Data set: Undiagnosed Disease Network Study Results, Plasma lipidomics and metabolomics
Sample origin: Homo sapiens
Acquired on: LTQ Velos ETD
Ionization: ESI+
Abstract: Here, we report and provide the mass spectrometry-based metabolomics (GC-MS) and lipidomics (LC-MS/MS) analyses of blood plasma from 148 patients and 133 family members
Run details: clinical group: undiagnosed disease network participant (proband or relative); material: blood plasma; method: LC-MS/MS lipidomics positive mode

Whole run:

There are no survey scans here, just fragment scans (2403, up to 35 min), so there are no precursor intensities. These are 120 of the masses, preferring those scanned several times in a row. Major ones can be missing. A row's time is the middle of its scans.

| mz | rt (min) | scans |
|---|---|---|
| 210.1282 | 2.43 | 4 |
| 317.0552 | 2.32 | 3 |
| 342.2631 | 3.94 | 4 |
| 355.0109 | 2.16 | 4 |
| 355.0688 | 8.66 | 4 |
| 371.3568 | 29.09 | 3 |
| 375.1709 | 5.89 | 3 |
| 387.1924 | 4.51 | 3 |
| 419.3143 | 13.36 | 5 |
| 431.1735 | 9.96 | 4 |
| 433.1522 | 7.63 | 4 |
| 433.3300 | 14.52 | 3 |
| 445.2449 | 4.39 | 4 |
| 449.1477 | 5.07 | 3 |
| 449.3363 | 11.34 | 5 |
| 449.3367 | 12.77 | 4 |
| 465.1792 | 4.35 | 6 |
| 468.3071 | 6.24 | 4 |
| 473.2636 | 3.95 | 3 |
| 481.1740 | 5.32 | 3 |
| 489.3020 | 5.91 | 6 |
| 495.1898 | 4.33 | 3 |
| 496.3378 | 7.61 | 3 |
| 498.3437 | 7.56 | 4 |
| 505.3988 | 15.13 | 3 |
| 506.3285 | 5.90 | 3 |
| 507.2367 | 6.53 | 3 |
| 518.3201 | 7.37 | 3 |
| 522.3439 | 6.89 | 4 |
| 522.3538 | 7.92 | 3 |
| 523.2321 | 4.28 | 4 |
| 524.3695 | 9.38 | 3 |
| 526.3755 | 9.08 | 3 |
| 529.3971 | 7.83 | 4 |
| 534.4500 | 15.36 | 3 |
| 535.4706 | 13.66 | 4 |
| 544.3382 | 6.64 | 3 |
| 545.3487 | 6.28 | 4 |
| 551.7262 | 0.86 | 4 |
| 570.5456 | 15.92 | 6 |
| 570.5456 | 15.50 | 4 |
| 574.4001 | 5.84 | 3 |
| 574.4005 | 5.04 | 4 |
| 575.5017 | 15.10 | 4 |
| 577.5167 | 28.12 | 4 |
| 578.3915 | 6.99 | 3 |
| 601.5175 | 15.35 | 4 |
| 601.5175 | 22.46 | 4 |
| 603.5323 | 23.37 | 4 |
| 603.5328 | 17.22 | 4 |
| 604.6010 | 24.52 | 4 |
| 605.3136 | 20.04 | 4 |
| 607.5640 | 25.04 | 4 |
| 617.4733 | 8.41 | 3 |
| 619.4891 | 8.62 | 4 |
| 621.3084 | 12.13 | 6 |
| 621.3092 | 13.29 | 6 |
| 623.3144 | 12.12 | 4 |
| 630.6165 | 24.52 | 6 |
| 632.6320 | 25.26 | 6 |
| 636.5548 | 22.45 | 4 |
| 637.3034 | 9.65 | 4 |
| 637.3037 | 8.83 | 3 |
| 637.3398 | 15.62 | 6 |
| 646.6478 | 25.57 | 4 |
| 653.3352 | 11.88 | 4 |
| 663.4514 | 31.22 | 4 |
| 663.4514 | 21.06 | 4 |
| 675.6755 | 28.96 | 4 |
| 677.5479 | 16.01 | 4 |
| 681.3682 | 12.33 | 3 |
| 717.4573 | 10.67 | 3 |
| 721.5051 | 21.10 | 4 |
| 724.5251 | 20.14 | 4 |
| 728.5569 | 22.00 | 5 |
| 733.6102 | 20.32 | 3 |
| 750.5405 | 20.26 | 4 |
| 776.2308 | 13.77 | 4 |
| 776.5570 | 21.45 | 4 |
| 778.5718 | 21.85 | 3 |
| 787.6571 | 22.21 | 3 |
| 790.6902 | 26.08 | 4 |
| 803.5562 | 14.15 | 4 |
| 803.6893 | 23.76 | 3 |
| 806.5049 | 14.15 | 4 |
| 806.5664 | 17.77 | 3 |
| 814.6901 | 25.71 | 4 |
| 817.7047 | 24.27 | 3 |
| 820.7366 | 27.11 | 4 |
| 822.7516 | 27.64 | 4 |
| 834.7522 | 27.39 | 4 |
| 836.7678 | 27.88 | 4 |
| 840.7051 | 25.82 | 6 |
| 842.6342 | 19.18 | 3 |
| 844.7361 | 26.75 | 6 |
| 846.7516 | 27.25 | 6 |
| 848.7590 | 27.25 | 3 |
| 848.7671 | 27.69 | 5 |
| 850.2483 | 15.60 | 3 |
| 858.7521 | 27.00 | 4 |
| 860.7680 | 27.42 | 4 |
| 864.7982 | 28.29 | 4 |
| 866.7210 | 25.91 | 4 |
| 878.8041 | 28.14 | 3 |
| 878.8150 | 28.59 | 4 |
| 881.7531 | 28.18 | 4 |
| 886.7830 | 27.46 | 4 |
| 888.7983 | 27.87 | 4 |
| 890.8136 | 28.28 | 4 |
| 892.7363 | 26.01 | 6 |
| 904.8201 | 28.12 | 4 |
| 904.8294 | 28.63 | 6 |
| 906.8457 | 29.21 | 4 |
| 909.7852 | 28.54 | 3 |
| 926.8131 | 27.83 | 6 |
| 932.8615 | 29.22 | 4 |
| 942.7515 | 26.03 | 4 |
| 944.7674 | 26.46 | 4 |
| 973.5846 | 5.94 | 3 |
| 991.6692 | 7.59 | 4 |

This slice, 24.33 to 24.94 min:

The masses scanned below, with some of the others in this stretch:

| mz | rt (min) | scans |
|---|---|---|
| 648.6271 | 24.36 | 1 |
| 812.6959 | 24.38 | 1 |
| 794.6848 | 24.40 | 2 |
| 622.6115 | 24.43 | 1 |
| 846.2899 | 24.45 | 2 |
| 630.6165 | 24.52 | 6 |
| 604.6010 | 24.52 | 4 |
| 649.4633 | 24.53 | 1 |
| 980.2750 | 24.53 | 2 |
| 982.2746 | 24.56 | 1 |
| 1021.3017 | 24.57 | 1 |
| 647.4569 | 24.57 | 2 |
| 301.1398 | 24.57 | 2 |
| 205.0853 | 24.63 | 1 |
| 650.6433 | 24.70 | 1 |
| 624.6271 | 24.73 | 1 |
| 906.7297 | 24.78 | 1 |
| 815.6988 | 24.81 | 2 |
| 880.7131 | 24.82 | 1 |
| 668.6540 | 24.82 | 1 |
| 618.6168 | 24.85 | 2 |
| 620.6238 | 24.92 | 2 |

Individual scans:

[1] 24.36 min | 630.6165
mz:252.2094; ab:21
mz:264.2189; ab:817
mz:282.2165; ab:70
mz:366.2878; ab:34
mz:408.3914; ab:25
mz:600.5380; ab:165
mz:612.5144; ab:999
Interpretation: Reads as inorganic or metal-containing ion. This scan alone may not settle the call.

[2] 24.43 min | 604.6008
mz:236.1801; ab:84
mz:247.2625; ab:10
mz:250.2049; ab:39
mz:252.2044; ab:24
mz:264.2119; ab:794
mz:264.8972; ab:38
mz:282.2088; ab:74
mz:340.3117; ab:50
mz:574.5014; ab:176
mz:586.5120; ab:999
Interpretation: Tentative composition C40H78NO2+. This scan alone may not settle the call. Some main peaks are unassigned, so the spectrum may be mixed.

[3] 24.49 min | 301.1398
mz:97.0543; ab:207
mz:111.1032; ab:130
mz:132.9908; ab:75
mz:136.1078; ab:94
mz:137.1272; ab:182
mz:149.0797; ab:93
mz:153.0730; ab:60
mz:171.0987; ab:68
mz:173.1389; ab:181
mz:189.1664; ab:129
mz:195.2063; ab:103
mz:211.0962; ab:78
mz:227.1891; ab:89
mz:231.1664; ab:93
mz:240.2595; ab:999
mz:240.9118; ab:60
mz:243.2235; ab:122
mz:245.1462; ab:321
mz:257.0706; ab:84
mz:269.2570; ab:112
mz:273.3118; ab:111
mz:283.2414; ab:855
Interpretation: The ion is C16H22NaO4+. This ion alone may not settle the call.

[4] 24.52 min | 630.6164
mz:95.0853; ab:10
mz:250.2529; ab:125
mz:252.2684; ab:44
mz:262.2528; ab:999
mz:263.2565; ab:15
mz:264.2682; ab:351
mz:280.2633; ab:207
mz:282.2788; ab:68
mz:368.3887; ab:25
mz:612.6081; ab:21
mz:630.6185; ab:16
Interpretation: Lipid: Cer 42:2;O2 (C42H81NO3, [M+H-H2O]+). Sum composition; the individual chains are not resolved.
Peak assignments:
m/z 630.6185 C42H80NO2+ precursor
m/z 282.2788 C18H36NO+
m/z 280.2633 C18H34NO+
m/z 264.2682 C18H34N+
m/z 262.2528 C18H32N+
m/z 252.2684 C17H34N+
m/z 250.2529 C17H32N+

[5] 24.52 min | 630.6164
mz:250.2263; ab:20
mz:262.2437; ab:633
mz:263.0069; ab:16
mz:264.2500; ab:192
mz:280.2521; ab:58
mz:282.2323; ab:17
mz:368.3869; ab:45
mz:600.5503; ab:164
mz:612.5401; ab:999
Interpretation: Tentative composition C42H80NO2+. This scan alone may not settle the call. Some main peaks are unassigned, so the spectrum may be mixed.

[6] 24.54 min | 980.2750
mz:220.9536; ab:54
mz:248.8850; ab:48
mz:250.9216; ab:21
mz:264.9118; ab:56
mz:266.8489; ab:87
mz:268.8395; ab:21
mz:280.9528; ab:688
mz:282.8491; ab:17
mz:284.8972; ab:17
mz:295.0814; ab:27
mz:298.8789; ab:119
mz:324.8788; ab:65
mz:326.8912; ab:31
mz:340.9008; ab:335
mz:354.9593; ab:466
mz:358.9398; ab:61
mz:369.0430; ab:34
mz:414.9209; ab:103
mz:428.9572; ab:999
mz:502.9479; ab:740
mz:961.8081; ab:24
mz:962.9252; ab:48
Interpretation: C45H51NNaO22+; most likely C45H51NO22 as [M+Na]+. No structure assigned. This scan alone may not settle the call.

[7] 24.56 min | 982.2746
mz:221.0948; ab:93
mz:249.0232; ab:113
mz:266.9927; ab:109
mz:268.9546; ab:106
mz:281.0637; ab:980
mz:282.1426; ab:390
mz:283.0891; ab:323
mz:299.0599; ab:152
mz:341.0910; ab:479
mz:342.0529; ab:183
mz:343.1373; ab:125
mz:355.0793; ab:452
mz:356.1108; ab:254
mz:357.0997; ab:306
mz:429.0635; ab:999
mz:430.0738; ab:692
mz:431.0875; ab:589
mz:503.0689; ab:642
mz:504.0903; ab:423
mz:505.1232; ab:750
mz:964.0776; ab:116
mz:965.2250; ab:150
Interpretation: Tentative composition C43H52NO25+. This scan alone may not settle the call.
Peak assignments:
m/z 504.0903 C26H18NO10+
m/z 430.0738 C17H18O13+•
m/z 357.0997 C22H15NO4+•
m/z 356.1108 C16H20O9+•
m/z 343.1373 C16H23O8+
m/z 299.0599 C9H15O11+
m/z 249.0232 C8H9O9+

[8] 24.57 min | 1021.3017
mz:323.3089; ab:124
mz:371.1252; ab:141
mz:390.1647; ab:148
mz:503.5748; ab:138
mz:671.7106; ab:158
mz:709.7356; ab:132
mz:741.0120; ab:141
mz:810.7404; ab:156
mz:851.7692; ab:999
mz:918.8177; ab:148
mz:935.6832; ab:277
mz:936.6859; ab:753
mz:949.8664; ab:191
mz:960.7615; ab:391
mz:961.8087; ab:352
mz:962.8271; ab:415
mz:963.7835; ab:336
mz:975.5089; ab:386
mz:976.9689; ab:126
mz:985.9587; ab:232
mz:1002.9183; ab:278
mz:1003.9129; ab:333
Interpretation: Tentative composition C47H54N2NaO22+. This ion alone may not settle the call.

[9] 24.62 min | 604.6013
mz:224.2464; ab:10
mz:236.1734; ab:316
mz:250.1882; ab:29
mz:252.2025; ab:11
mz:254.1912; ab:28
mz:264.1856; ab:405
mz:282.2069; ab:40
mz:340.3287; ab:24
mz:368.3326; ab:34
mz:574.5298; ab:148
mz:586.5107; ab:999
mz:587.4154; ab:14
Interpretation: The ion is C40H78NO2+. This scan alone may not settle the call. Some main peaks are unassigned, so the spectrum may be mixed.

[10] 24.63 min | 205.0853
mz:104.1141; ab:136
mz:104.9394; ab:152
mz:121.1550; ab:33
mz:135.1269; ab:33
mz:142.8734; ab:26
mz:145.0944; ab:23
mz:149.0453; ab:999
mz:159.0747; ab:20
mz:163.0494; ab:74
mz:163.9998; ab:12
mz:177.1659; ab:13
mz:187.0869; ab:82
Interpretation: Tentative composition C12H13O3+. This scan alone may not settle the call. Some main peaks are unassigned, so the spectrum may be mixed.

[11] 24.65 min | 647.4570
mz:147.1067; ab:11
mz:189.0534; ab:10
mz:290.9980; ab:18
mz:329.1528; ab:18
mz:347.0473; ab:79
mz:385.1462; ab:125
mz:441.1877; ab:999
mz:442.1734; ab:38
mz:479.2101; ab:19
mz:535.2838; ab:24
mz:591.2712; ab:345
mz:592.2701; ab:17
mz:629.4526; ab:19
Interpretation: The ion is C42H64O3P+. This scan alone may not settle the call.

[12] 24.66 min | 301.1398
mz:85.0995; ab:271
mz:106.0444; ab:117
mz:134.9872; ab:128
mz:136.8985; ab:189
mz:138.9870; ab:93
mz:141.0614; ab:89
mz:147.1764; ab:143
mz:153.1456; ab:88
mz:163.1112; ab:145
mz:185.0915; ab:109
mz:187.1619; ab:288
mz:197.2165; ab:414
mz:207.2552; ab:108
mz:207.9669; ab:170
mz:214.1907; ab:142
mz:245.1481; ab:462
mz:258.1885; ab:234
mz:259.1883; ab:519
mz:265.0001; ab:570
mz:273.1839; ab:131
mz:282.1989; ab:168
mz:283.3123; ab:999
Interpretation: Tentative composition C16H22NaO4+. This scan alone may not settle the call.

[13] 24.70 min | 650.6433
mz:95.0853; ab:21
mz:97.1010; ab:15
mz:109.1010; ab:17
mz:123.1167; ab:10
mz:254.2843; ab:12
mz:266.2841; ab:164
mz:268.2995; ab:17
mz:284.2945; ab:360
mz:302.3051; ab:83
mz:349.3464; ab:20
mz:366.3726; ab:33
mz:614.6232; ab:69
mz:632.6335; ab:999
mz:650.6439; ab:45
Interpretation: Tentatively the lipid Cer 42:1;O2 (C42H83NO3, [M+H]+).
Peak assignments:
m/z 650.6439 C42H84NO3+ precursor
m/z 632.6335 C42H82NO2+
m/z 614.6232 C42H80NO+
m/z 302.3051 C18H40NO2+
m/z 284.2945 C18H38NO+
m/z 266.2841 C18H36N+

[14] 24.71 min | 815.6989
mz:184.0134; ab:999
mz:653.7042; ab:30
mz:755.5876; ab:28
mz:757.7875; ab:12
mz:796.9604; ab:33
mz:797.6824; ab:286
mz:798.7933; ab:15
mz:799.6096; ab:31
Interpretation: Tentatively the lipid SM 42:1;O2 (C47H95N2O6P, [M+H]+). This scan alone may not settle the call.

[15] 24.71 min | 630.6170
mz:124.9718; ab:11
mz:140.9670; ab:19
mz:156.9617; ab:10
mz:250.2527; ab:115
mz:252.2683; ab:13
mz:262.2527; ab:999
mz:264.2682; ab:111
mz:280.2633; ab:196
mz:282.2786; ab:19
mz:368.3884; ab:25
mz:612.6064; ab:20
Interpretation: Tentatively the lipid Cer 42:2;O2 (C42H81NO3, [M+H-H2O]+).
Peak assignments:
m/z 280.2633 C18H34NO+
m/z 264.2682 C18H34N+
m/z 262.2527 C18H32N+
m/z 250.2527 C17H32N+

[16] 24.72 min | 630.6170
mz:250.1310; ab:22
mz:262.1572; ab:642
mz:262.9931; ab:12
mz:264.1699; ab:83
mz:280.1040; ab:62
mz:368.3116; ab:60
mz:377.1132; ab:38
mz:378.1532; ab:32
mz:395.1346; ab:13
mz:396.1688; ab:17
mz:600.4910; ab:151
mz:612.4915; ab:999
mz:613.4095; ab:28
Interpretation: The ion is C42H80NO2+. This scan alone may not settle the call. Some main peaks are unassigned, so the spectrum may be mixed.

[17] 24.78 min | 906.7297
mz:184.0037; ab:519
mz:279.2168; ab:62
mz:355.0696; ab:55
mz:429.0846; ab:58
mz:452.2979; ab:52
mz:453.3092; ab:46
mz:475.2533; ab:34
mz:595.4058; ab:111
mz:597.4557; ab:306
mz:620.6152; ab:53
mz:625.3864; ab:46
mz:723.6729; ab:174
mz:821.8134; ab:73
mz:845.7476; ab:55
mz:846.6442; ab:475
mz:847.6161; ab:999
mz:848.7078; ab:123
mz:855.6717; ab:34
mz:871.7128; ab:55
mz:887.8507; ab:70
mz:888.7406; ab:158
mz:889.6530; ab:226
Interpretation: Tentative composition C54H101NO7P+. This scan alone may not settle the call.

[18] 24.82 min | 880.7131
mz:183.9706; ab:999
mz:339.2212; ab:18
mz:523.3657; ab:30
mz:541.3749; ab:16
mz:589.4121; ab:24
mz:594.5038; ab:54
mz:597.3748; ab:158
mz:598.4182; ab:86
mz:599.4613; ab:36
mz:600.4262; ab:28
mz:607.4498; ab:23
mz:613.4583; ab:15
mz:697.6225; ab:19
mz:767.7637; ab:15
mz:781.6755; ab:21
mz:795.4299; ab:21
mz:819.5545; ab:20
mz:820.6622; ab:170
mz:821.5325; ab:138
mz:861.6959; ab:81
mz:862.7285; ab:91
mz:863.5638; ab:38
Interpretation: Tentative composition C52H99NO7P+.

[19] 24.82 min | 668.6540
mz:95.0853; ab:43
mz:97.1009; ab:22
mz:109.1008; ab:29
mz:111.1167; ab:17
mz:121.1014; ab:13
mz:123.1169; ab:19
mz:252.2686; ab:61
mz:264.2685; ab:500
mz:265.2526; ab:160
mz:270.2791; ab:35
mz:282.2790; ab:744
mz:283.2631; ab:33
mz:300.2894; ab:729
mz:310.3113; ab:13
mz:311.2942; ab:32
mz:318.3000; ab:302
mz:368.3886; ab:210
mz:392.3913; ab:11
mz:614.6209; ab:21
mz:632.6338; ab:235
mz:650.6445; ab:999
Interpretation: Probably Cer 42:0;O3, C42H85NO4, as [M+H]+.
Peak assignments:
m/z 650.6445 C42H84NO3+
m/z 632.6338 C42H82NO2+
m/z 368.3886 C24H50NO+
m/z 318.3000 C18H40NO3+
m/z 300.2894 C18H38NO2+
m/z 282.2790 C18H36NO+
m/z 265.2526 C18H33O+
m/z 264.2685 C18H34N+
m/z 252.2686 C17H34N+
m/z 95.0853 C7H11+

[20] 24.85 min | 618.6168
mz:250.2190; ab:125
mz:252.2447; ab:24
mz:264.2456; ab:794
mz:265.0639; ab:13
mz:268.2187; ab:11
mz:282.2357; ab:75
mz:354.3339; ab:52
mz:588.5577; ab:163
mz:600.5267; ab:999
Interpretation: The ion is C41H80NO2+. This scan alone may not settle the call. Some main peaks are unassigned, so the spectrum may be mixed.

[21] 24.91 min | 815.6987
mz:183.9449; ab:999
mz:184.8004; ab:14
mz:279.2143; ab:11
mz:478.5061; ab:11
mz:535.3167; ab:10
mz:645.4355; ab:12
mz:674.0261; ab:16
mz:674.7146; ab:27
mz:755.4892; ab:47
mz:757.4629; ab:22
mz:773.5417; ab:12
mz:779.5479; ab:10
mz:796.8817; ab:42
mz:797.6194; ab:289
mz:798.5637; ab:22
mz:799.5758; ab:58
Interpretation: The ion is C47H96N2O6P+. This scan alone may not settle the call. Some main peaks are unassigned, so the spectrum may be mixed.

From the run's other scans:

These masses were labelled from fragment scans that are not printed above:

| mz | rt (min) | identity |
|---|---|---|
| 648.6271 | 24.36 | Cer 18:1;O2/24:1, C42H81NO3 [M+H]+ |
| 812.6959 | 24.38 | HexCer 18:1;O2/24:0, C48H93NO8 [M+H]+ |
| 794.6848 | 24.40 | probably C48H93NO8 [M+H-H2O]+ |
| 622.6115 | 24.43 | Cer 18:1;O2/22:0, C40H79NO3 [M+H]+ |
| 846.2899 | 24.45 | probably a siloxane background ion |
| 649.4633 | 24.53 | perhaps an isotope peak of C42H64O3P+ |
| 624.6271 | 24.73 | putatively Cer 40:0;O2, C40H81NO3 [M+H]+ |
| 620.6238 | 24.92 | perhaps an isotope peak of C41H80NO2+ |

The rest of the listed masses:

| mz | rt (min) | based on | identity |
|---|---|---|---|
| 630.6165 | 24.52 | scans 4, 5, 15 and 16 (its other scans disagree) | Cer 42:2;O2, C42H81NO3 [M+H-H2O]+ |
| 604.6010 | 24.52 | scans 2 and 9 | tentatively C40H78NO2+ (the spectrum may be mixed) |
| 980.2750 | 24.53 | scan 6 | probably C45H51NO22 [M+Na]+ |
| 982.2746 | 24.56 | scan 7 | tentatively C43H52NO25+ |
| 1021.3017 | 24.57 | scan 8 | tentatively C47H54N2NaO22+ |
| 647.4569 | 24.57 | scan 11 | probably C42H64O3P+ |
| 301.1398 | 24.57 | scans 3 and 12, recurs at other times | probably C16H22NaO4+ (perhaps background, or a peak's tail) |
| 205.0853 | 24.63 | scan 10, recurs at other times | tentatively C12H13O3+ (the spectrum may be mixed) (perhaps background, or a peak's tail) |
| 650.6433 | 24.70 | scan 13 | tentatively Cer 42:1;O2, C42H83NO3 [M+H]+ |
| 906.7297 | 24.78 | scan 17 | tentatively C54H101NO7P+ |
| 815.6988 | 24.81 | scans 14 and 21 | tentatively SM 42:1;O2, C47H95N2O6P [M+H]+ |
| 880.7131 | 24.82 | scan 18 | tentatively C52H99NO7P+ |
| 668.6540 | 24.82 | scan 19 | likely Cer 42:0;O3, C42H85NO4 [M+H]+ |
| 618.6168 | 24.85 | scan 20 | probably C41H80NO2+ (the spectrum may be mixed) |